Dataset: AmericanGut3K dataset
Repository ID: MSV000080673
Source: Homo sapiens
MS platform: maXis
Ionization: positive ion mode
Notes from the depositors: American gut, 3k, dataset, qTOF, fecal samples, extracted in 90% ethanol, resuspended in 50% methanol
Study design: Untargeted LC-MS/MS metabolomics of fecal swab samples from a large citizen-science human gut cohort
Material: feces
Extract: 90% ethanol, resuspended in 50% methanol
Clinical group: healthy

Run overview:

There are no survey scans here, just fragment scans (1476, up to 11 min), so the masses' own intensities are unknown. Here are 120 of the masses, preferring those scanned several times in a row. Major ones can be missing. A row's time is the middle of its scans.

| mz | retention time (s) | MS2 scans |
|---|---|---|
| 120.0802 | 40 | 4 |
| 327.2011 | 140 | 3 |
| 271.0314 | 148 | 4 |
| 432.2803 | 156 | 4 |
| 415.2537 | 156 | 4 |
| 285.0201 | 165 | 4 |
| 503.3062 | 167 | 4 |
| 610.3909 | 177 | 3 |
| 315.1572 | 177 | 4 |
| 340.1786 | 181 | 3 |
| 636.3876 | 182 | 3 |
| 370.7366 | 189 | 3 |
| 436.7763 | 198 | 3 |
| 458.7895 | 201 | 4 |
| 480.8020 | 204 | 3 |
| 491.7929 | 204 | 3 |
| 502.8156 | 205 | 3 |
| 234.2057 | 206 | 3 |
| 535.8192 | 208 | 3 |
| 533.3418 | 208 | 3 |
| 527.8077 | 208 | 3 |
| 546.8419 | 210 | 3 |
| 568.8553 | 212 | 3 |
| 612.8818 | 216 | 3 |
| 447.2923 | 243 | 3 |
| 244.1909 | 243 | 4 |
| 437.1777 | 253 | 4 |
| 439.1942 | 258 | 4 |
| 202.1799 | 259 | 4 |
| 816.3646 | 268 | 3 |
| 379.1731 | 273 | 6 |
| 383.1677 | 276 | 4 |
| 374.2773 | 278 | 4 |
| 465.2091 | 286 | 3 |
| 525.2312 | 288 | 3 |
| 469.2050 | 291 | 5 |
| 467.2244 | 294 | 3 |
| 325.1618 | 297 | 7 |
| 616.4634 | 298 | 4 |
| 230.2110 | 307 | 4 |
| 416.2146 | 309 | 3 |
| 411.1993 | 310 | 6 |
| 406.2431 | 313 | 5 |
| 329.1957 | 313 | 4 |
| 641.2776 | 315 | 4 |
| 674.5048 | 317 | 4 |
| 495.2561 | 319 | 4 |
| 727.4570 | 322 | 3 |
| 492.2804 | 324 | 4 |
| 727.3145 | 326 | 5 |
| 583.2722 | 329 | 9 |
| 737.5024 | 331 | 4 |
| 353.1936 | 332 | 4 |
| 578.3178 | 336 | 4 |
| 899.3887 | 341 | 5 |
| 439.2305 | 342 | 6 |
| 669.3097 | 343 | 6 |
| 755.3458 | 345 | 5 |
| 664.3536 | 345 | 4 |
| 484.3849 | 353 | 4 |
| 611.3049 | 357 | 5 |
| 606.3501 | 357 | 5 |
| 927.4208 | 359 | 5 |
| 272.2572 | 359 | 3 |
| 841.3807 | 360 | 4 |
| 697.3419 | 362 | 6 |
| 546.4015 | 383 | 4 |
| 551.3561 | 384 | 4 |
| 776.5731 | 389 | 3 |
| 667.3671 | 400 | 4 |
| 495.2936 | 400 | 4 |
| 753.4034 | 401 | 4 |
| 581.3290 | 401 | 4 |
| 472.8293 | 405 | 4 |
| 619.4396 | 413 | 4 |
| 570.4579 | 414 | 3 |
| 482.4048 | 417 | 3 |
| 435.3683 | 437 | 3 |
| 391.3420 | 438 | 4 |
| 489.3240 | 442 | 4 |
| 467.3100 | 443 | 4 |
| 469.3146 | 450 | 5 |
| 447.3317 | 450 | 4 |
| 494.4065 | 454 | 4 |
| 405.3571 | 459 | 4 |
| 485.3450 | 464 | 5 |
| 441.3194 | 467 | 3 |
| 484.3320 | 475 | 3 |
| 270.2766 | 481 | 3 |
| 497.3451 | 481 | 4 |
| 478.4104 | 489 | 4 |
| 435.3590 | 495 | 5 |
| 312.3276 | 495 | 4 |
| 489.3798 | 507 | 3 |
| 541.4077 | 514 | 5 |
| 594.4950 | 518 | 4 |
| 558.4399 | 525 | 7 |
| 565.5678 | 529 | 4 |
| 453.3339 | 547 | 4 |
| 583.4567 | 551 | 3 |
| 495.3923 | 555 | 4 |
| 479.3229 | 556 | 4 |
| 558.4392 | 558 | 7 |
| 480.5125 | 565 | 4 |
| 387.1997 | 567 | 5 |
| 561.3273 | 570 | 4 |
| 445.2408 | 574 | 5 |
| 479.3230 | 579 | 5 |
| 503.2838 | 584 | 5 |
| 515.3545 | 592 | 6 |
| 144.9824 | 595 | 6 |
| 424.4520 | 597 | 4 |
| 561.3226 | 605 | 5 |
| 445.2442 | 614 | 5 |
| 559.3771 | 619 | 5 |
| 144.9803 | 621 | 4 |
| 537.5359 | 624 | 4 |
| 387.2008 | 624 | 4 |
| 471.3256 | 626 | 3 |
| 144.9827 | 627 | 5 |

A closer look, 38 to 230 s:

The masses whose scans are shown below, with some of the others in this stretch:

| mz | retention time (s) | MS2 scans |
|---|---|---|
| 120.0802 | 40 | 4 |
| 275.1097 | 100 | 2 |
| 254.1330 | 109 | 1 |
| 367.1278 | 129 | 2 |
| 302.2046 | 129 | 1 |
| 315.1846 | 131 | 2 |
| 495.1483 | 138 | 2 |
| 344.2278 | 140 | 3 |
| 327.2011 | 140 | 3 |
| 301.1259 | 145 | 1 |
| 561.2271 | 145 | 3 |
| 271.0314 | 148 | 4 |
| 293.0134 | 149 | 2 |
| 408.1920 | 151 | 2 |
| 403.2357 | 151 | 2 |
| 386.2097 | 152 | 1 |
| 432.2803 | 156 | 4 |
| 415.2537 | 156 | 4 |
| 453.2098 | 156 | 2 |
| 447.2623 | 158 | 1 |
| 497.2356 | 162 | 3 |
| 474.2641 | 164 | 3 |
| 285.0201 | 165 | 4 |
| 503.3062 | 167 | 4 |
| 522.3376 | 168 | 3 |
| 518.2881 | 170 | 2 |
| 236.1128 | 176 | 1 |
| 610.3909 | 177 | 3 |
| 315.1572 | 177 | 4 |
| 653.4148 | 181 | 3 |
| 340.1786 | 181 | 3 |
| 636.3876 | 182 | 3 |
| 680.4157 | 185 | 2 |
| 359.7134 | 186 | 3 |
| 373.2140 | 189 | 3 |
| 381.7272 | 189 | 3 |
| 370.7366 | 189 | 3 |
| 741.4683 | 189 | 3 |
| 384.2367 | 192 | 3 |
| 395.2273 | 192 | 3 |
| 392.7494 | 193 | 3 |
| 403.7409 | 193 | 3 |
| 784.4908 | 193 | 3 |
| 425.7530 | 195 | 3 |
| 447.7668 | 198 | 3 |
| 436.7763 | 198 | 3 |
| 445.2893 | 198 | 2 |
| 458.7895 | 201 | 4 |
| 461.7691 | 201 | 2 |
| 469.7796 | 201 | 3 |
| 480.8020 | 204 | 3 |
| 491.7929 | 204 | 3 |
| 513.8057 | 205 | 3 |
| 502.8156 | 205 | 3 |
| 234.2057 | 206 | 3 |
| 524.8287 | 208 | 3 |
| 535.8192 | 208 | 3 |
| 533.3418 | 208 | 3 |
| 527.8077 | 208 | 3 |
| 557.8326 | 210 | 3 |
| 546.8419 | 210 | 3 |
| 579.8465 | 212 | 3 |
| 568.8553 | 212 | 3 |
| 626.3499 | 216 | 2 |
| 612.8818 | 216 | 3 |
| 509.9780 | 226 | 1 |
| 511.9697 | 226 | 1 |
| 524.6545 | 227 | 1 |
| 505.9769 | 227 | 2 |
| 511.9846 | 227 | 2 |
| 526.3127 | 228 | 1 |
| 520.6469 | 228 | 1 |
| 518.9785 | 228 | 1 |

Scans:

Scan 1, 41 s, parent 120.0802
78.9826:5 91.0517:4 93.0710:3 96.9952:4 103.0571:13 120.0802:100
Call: Best ion formula, uncertain: C8H10N+. This scan alone may not settle the call.

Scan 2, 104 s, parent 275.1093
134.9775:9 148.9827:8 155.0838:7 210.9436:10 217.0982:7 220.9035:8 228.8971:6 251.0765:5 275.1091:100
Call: Best ion formula, uncertain: C10H20NaO7+. Another ion of the same compound would help confirm this.

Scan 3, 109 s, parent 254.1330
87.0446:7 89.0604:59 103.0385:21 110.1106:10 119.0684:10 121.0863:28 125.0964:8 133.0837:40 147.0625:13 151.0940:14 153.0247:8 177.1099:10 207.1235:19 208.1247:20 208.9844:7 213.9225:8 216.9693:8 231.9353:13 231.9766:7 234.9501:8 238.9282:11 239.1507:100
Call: Reads as magnesium adduct ion (MgC8H21N3O3Na+). Confidence 0.52.

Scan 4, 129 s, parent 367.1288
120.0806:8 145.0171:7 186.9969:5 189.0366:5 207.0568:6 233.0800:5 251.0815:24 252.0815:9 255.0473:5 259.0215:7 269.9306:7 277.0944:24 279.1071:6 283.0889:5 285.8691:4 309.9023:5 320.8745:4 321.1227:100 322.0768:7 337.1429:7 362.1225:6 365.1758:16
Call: C20H19N2O5+; most likely C20H18N2O5 as [M+H]+. No structure assigned. Confidence 0.79.
Fragment ions:
120.0806: C8H10N+
233.0800: C13H13O4+
251.0815: C15H11N2O2+
252.0815: C19H10N+
277.0944: C14H15NO5+•
321.1227: C19H17N2O3+

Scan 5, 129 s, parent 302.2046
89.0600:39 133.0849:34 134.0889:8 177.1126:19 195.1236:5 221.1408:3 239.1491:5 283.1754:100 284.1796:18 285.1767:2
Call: Reads as magnesium adduct ion (MgC16H31O2Na+). Confidence 0.53.

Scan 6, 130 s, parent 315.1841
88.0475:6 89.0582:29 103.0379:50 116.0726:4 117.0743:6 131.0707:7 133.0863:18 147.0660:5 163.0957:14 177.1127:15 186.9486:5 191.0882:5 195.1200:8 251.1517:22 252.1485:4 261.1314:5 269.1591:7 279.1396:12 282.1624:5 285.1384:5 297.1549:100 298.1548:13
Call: Reads as magnesium adduct ion (MgC15H31O3S+). Confidence 0.50.

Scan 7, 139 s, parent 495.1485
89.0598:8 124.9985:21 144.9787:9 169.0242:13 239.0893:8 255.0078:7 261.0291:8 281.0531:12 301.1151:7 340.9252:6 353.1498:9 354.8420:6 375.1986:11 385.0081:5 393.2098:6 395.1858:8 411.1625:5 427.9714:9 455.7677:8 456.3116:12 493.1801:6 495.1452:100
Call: Best ion formula, uncertain: C19H28KN4O9+. Another ion of the same compound would help confirm this. Confidence 0.82.
Fragment ions:
89.0598: C4H9O2+
124.9985: C4HN2O3+
169.0242: C6H5N2O4+
239.0893: C8H16KN4O2+
281.0531: C10H14KN2O5+
353.1498: C18H24KN3O2+•
411.1625: C16H28KN4O6+
495.1452: precursor

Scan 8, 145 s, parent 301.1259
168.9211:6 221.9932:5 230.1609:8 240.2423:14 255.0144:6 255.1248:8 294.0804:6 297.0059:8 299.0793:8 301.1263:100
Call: Best ion formula, uncertain: C12H22NaO7+. Another ion of the same compound would help confirm this.

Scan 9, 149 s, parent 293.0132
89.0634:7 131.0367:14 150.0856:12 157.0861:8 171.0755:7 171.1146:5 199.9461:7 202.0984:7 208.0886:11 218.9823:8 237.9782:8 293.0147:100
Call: The ion is C9H10N4NaO2S2+. Another ion of the same compound would help confirm this.

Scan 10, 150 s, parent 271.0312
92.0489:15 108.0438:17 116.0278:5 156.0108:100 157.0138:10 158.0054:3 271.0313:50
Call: sulfamethizole, C9H10N4O2S2, [M+H]+, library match (level 2). SMILES Cc1nnc(NS(=O)(=O)c2ccc(N)cc2)s1 Regioisomers cannot be ruled out by MS2.
Fragment ions:
92.0489: C6H6N+ (*c1ccc(N)cc1)
108.0438: C6H6NO+
116.0278: C3H6N3S+
156.0108: C6H6NO2S+ (*S(=O)(=O)c1ccc(N)cc1)
271.0313: precursor

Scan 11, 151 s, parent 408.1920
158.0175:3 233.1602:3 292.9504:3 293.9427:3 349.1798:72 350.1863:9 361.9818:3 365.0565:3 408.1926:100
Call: Ranked ion formulas (unconfirmed): C23H26N3O4+, score 0.40.

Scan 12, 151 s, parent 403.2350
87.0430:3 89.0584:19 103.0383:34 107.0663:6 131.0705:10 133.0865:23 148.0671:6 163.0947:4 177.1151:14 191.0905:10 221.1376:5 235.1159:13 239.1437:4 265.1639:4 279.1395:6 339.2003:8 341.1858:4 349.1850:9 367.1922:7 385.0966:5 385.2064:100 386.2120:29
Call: Reads as magnesium adduct ion (MgC14H36N4O6Na+). Confidence 0.73.

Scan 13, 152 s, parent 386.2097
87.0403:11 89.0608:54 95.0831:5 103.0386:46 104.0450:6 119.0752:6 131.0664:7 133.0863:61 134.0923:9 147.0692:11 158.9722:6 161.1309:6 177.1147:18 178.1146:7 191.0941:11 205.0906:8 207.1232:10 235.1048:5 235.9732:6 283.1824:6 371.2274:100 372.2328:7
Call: Reads as magnesium adduct ion (MgC13H34N2O9+). Confidence 0.74.

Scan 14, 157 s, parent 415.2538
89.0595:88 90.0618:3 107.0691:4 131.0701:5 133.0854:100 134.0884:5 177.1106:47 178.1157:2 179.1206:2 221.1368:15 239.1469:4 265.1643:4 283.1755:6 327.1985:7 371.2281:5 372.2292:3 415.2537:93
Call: C18H38O10, seen as [M+H]+. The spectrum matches Nonaethylene glycol, OCCOCCOCCOCCOCCOCCOCCOCCOCCO (MSI level 2). Regioisomers cannot be ruled out by MS2.
Fragment ions:
89.0595: C4H9O2+ (*CCOCCO)
107.0691: C4H11O3+ (*OCCOCCO)
131.0701: C6H11O3+
133.0854: C6H13O3+ (*CCOCCOCCO)
221.1368: C10H21O5+ (*CCOCCOCCOCCOCCO)
239.1469: C10H23O6+ (*OCCOCCOCCOCCOCCO)
265.1643: C12H25O6+ (*CCOCCOCCOCCOCCOCCO)
283.1755: C12H27O7+ (*OCCOCCOCCOCCOCCOCCO)
327.1985: C14H31O8+ (*OCCOCCOCCOCCOCCOCCOCCO)
371.2281: C16H35O9+
415.2537: precursor

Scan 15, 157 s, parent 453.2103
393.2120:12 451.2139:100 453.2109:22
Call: Elutes with scan 14, and the two masses fit one molecule, C18H38O10, as [M+H]+ there and [M+K]+ here. That would make the ion C18H38KO10+.

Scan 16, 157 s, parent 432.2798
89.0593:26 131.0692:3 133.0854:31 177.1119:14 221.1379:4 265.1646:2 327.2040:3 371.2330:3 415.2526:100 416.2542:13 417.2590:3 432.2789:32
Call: Elutes with scan 14, and together they fit one molecule, C18H38O10, as [M+H]+ there and [M+NH4]+ here. [M+NH4]+ of C18H38O10, probably Nonaethylene glycol, OCCOCCOCCOCCOCCOCCOCCOCCOCCO. Confidence 0.87.
Candidates for C18H38O10 [M+NH4]+, with the chance of each:
Nonaethylene glycol, OCCOCCOCCOCCOCCOCCOCCOCCOCCO, p=0.87
not listed, p=0.13
Fragment ions:
89.0593: C4H9O2+ (*CCOCCO)
133.0854: C6H13O3+ (*CCOCCOCCO)
221.1379: C10H21O5+ (*CCOCCOCCOCCOCCO)
415.2526: C18H39O10+
432.2789: precursor

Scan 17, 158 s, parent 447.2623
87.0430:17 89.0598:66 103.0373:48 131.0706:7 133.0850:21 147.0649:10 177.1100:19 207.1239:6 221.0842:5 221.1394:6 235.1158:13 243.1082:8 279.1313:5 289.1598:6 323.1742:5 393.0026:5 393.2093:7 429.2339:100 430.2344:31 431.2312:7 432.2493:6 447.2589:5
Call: Small ions: 131.0706 C6H11O3+, 89.0598 C4H9O2+, 87.0430 C4H7O2+. Often a marker: 89.0598 (polyethylene glycol unit); isomers are possible.

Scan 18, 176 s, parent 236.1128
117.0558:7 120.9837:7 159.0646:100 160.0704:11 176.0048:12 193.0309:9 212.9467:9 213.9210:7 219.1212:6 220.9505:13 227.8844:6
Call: [M+NH4]+ of C9H14O6; a weak lead is triacetin, CC(=O)OCC(COC(C)=O)OC(C)=O or something close to it. Confidence 0.65.
Candidates for C9H14O6 [M+NH4]+, with the chance of each:
triacetin, CC(=O)OCC(COC(C)=O)OC(C)=O, p=0.47
not listed, p=0.53
Fragment ions:
159.0646: C7H11O4+

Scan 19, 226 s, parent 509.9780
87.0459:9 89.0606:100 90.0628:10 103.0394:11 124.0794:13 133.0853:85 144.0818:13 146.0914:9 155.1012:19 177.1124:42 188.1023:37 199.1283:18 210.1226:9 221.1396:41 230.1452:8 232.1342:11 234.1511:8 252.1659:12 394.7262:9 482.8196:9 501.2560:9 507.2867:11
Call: Small ions: 146.0914 C5H12N3O2+, 103.0394 C4H7O3+.

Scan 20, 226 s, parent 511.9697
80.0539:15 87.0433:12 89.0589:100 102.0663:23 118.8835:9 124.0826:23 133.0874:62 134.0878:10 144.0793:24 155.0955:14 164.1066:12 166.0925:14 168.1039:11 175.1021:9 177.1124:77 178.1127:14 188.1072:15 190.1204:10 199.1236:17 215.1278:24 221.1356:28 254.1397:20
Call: Small ions: 89.0589 C4H9O2+, 87.0433 C4H7O2+. Often a marker: 89.0589 (polyethylene glycol unit); isomers are possible.

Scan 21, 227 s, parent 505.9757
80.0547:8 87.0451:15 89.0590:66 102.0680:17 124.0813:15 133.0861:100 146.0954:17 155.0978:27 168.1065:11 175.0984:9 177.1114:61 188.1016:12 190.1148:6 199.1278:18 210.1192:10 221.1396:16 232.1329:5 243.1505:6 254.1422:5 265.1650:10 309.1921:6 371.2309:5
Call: Small ions: 146.0954 C10H12N+, 133.0861 C6H13O3+, 89.0590 C4H9O2+. Often a marker: 133.0861 (polyethylene glycol unit), 89.0590 (polyethylene glycol unit); isomers are possible.

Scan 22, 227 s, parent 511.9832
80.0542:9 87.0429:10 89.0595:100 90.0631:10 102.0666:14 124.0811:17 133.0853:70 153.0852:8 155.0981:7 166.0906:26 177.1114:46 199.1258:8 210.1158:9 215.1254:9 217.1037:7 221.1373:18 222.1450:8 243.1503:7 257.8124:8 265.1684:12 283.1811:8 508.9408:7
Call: Small ions: 89.0595 C4H9O2+, 87.0429 C4H7O2+. Often a marker: 89.0595 (polyethylene glycol unit); isomers are possible.

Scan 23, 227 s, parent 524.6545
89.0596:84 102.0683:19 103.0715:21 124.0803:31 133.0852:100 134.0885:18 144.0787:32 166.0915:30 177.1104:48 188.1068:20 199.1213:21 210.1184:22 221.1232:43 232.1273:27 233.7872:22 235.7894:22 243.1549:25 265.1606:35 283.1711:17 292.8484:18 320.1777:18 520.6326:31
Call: Small ions: 89.0596 C4H9O2+. Often a marker: 89.0596 (polyethylene glycol unit); isomers are possible.

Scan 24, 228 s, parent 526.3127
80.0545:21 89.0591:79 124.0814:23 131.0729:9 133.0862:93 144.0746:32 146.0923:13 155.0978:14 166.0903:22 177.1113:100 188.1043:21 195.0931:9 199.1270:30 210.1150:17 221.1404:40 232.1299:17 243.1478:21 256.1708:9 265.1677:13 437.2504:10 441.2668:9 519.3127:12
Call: Small ions: 133.0862 C6H13O3+, 89.0591 C4H9O2+. Often a marker: 133.0862 (polyethylene glycol unit), 89.0591 (polyethylene glycol unit); isomers are possible.

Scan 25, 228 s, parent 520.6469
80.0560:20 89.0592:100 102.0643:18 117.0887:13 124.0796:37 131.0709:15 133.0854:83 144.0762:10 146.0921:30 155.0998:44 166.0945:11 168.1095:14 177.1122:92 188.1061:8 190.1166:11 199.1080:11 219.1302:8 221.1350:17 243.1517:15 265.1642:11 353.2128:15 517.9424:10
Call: Small ions: 144.0762 C5H10N3O2+, 131.0709 C6H11O3+, 89.0592 C4H9O2+. Often a marker: 89.0592 (polyethylene glycol unit); isomers are possible.

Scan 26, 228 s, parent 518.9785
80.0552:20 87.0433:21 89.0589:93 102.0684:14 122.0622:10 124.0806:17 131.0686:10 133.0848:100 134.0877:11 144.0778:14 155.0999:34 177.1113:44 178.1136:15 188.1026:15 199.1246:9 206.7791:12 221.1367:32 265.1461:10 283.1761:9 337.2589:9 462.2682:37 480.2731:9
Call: Small ions: 89.0589 C4H9O2+, 87.0433 C4H7O2+. Often a marker: 89.0589 (polyethylene glycol unit); isomers are possible.

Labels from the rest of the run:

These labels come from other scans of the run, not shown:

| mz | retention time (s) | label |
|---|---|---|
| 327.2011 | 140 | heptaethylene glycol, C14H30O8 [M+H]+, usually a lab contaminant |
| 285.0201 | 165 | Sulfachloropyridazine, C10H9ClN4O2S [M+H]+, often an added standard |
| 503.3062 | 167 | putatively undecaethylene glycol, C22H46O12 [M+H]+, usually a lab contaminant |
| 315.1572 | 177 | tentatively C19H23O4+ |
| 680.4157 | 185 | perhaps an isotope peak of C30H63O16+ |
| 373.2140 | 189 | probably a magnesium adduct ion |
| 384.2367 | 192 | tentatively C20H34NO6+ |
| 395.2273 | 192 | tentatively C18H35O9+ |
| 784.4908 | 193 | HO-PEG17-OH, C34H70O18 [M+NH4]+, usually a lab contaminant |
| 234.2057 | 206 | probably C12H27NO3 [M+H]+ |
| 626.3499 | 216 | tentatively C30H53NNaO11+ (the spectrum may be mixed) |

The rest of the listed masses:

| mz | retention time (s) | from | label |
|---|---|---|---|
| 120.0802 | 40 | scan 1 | tentatively C8H10N+ |
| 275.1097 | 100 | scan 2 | tentatively C10H20NaO7+ |
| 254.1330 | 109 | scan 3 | probably a magnesium adduct ion |
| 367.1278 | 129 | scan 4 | probably C20H18N2O5 [M+H]+ |
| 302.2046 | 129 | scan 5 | probably a magnesium adduct ion |
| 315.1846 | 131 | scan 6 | probably a magnesium adduct ion |
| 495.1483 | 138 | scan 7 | tentatively C19H28KN4O9+ |
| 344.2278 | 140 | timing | probably [M+NH4]+ of the molecule that gives 327.2011 (heptaethylene glycol), usually a lab contaminant |
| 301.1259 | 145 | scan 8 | tentatively C12H22NaO7+ |
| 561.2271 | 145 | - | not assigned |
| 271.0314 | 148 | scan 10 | putatively sulfamethizole, C9H10N4O2S2 [M+H]+, often an added standard |
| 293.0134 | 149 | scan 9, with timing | probably [M+Na]+ of the molecule that gives 271.0314 (putatively sulfamethizole), often an added standard |
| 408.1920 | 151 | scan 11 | not assigned |
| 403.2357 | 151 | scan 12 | probably a magnesium adduct ion |
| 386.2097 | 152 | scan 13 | probably a magnesium adduct ion |
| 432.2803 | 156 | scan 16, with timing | probably [M+NH4]+ of the molecule that gives 415.2537 (putatively Nonaethylene glycol), usually a lab contaminant |
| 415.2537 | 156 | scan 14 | putatively Nonaethylene glycol, C18H38O10 [M+H]+, usually a lab contaminant |
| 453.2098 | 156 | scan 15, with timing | probably [M+K]+ of the molecule that gives 415.2537 (putatively Nonaethylene glycol), usually a lab contaminant |
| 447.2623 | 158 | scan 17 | not assigned |
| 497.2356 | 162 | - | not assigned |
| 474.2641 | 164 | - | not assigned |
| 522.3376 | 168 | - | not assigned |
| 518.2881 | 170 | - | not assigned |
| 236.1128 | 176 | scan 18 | tentatively triacetin or an isomer, C9H14O6 [M+NH4]+ |
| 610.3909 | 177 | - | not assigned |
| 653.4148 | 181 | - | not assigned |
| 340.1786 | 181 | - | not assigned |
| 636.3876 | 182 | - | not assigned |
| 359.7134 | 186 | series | likely an ethoxylated polymer, in a series with steps of C2H4O |
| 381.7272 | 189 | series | likely an ethoxylated polymer, in a series with steps of C2H4O |
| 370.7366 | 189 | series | likely an ethoxylated polymer, in a series with steps of C2H4O |
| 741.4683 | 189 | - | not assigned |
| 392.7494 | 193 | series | likely an ethoxylated polymer, in a series with steps of C2H4O |
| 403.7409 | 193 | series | likely an ethoxylated polymer, in a series with steps of C2H4O |
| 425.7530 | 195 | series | likely an ethoxylated polymer, in a series with steps of C2H4O |
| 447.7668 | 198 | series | likely an ethoxylated polymer, in a series with steps of C2H4O |
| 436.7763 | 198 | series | likely an ethoxylated polymer, in a series with steps of C2H4O |
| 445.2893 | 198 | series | likely an ethoxylated polymer, in a series with steps of C2H4O |
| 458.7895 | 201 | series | likely an ethoxylated polymer, in a series with steps of C2H4O |
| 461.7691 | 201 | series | likely an ethoxylated polymer, in a series with steps of C2H4O |
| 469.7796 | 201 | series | likely an ethoxylated polymer, in a series with steps of C2H4O |
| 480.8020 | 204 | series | likely an ethoxylated polymer, in a series with steps of C2H4O |
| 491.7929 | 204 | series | likely an ethoxylated polymer, in a series with steps of C2H4O |
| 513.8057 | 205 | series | likely an ethoxylated polymer, in a series with steps of C2H4O |
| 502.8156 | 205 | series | likely an ethoxylated polymer, in a series with steps of C2H4O |
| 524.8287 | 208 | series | likely an ethoxylated polymer, in a series with steps of C2H4O |
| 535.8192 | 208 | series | likely an ethoxylated polymer, in a series with steps of C2H4O |
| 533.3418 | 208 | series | likely an ethoxylated polymer, in a series with steps of C2H4O |
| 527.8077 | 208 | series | likely an ethoxylated polymer, in a series with steps of C2H4O |
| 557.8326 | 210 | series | likely an ethoxylated polymer, in a series with steps of C2H4O |
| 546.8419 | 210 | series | likely an ethoxylated polymer, in a series with steps of C2H4O |
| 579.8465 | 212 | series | likely an ethoxylated polymer, in a series with steps of C2H4O |
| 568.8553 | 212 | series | likely an ethoxylated polymer, in a series with steps of C2H4O |
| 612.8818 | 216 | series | likely an ethoxylated polymer, in a series with steps of C2H4O |
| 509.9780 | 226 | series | likely an ethoxylated polymer, in a series with steps of C2H4O |
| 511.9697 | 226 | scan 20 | not assigned |
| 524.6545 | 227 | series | likely an ethoxylated polymer, in a series with steps of C2H4O |
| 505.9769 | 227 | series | likely an ethoxylated polymer, in a series with steps of C2H4O |
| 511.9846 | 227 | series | likely an ethoxylated polymer, in a series with steps of C2H4O |
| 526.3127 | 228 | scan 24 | not assigned |
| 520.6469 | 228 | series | likely an ethoxylated polymer, in a series with steps of C2H4O |
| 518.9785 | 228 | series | likely an ethoxylated polymer, in a series with steps of C2H4O |

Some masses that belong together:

- At 140 s, 2 masses probably come from one molecule, heptaethylene glycol (C14H30O8), usually a lab contaminant: 327.2011 [M+H]+ and 344.2278 [M+NH4]+.
- At 148 s, 2 masses probably come from one molecule, putatively sulfamethizole (C9H10N4O2S2), often an added standard: 271.0314 [M+H]+ and 293.0134 [M+Na]+.
- At 156 s, 3 masses probably come from one molecule, putatively Nonaethylene glycol (C18H38O10), usually a lab contaminant: 415.2537 [M+H]+, 432.2803 [M+NH4]+ and 453.2098 [M+K]+.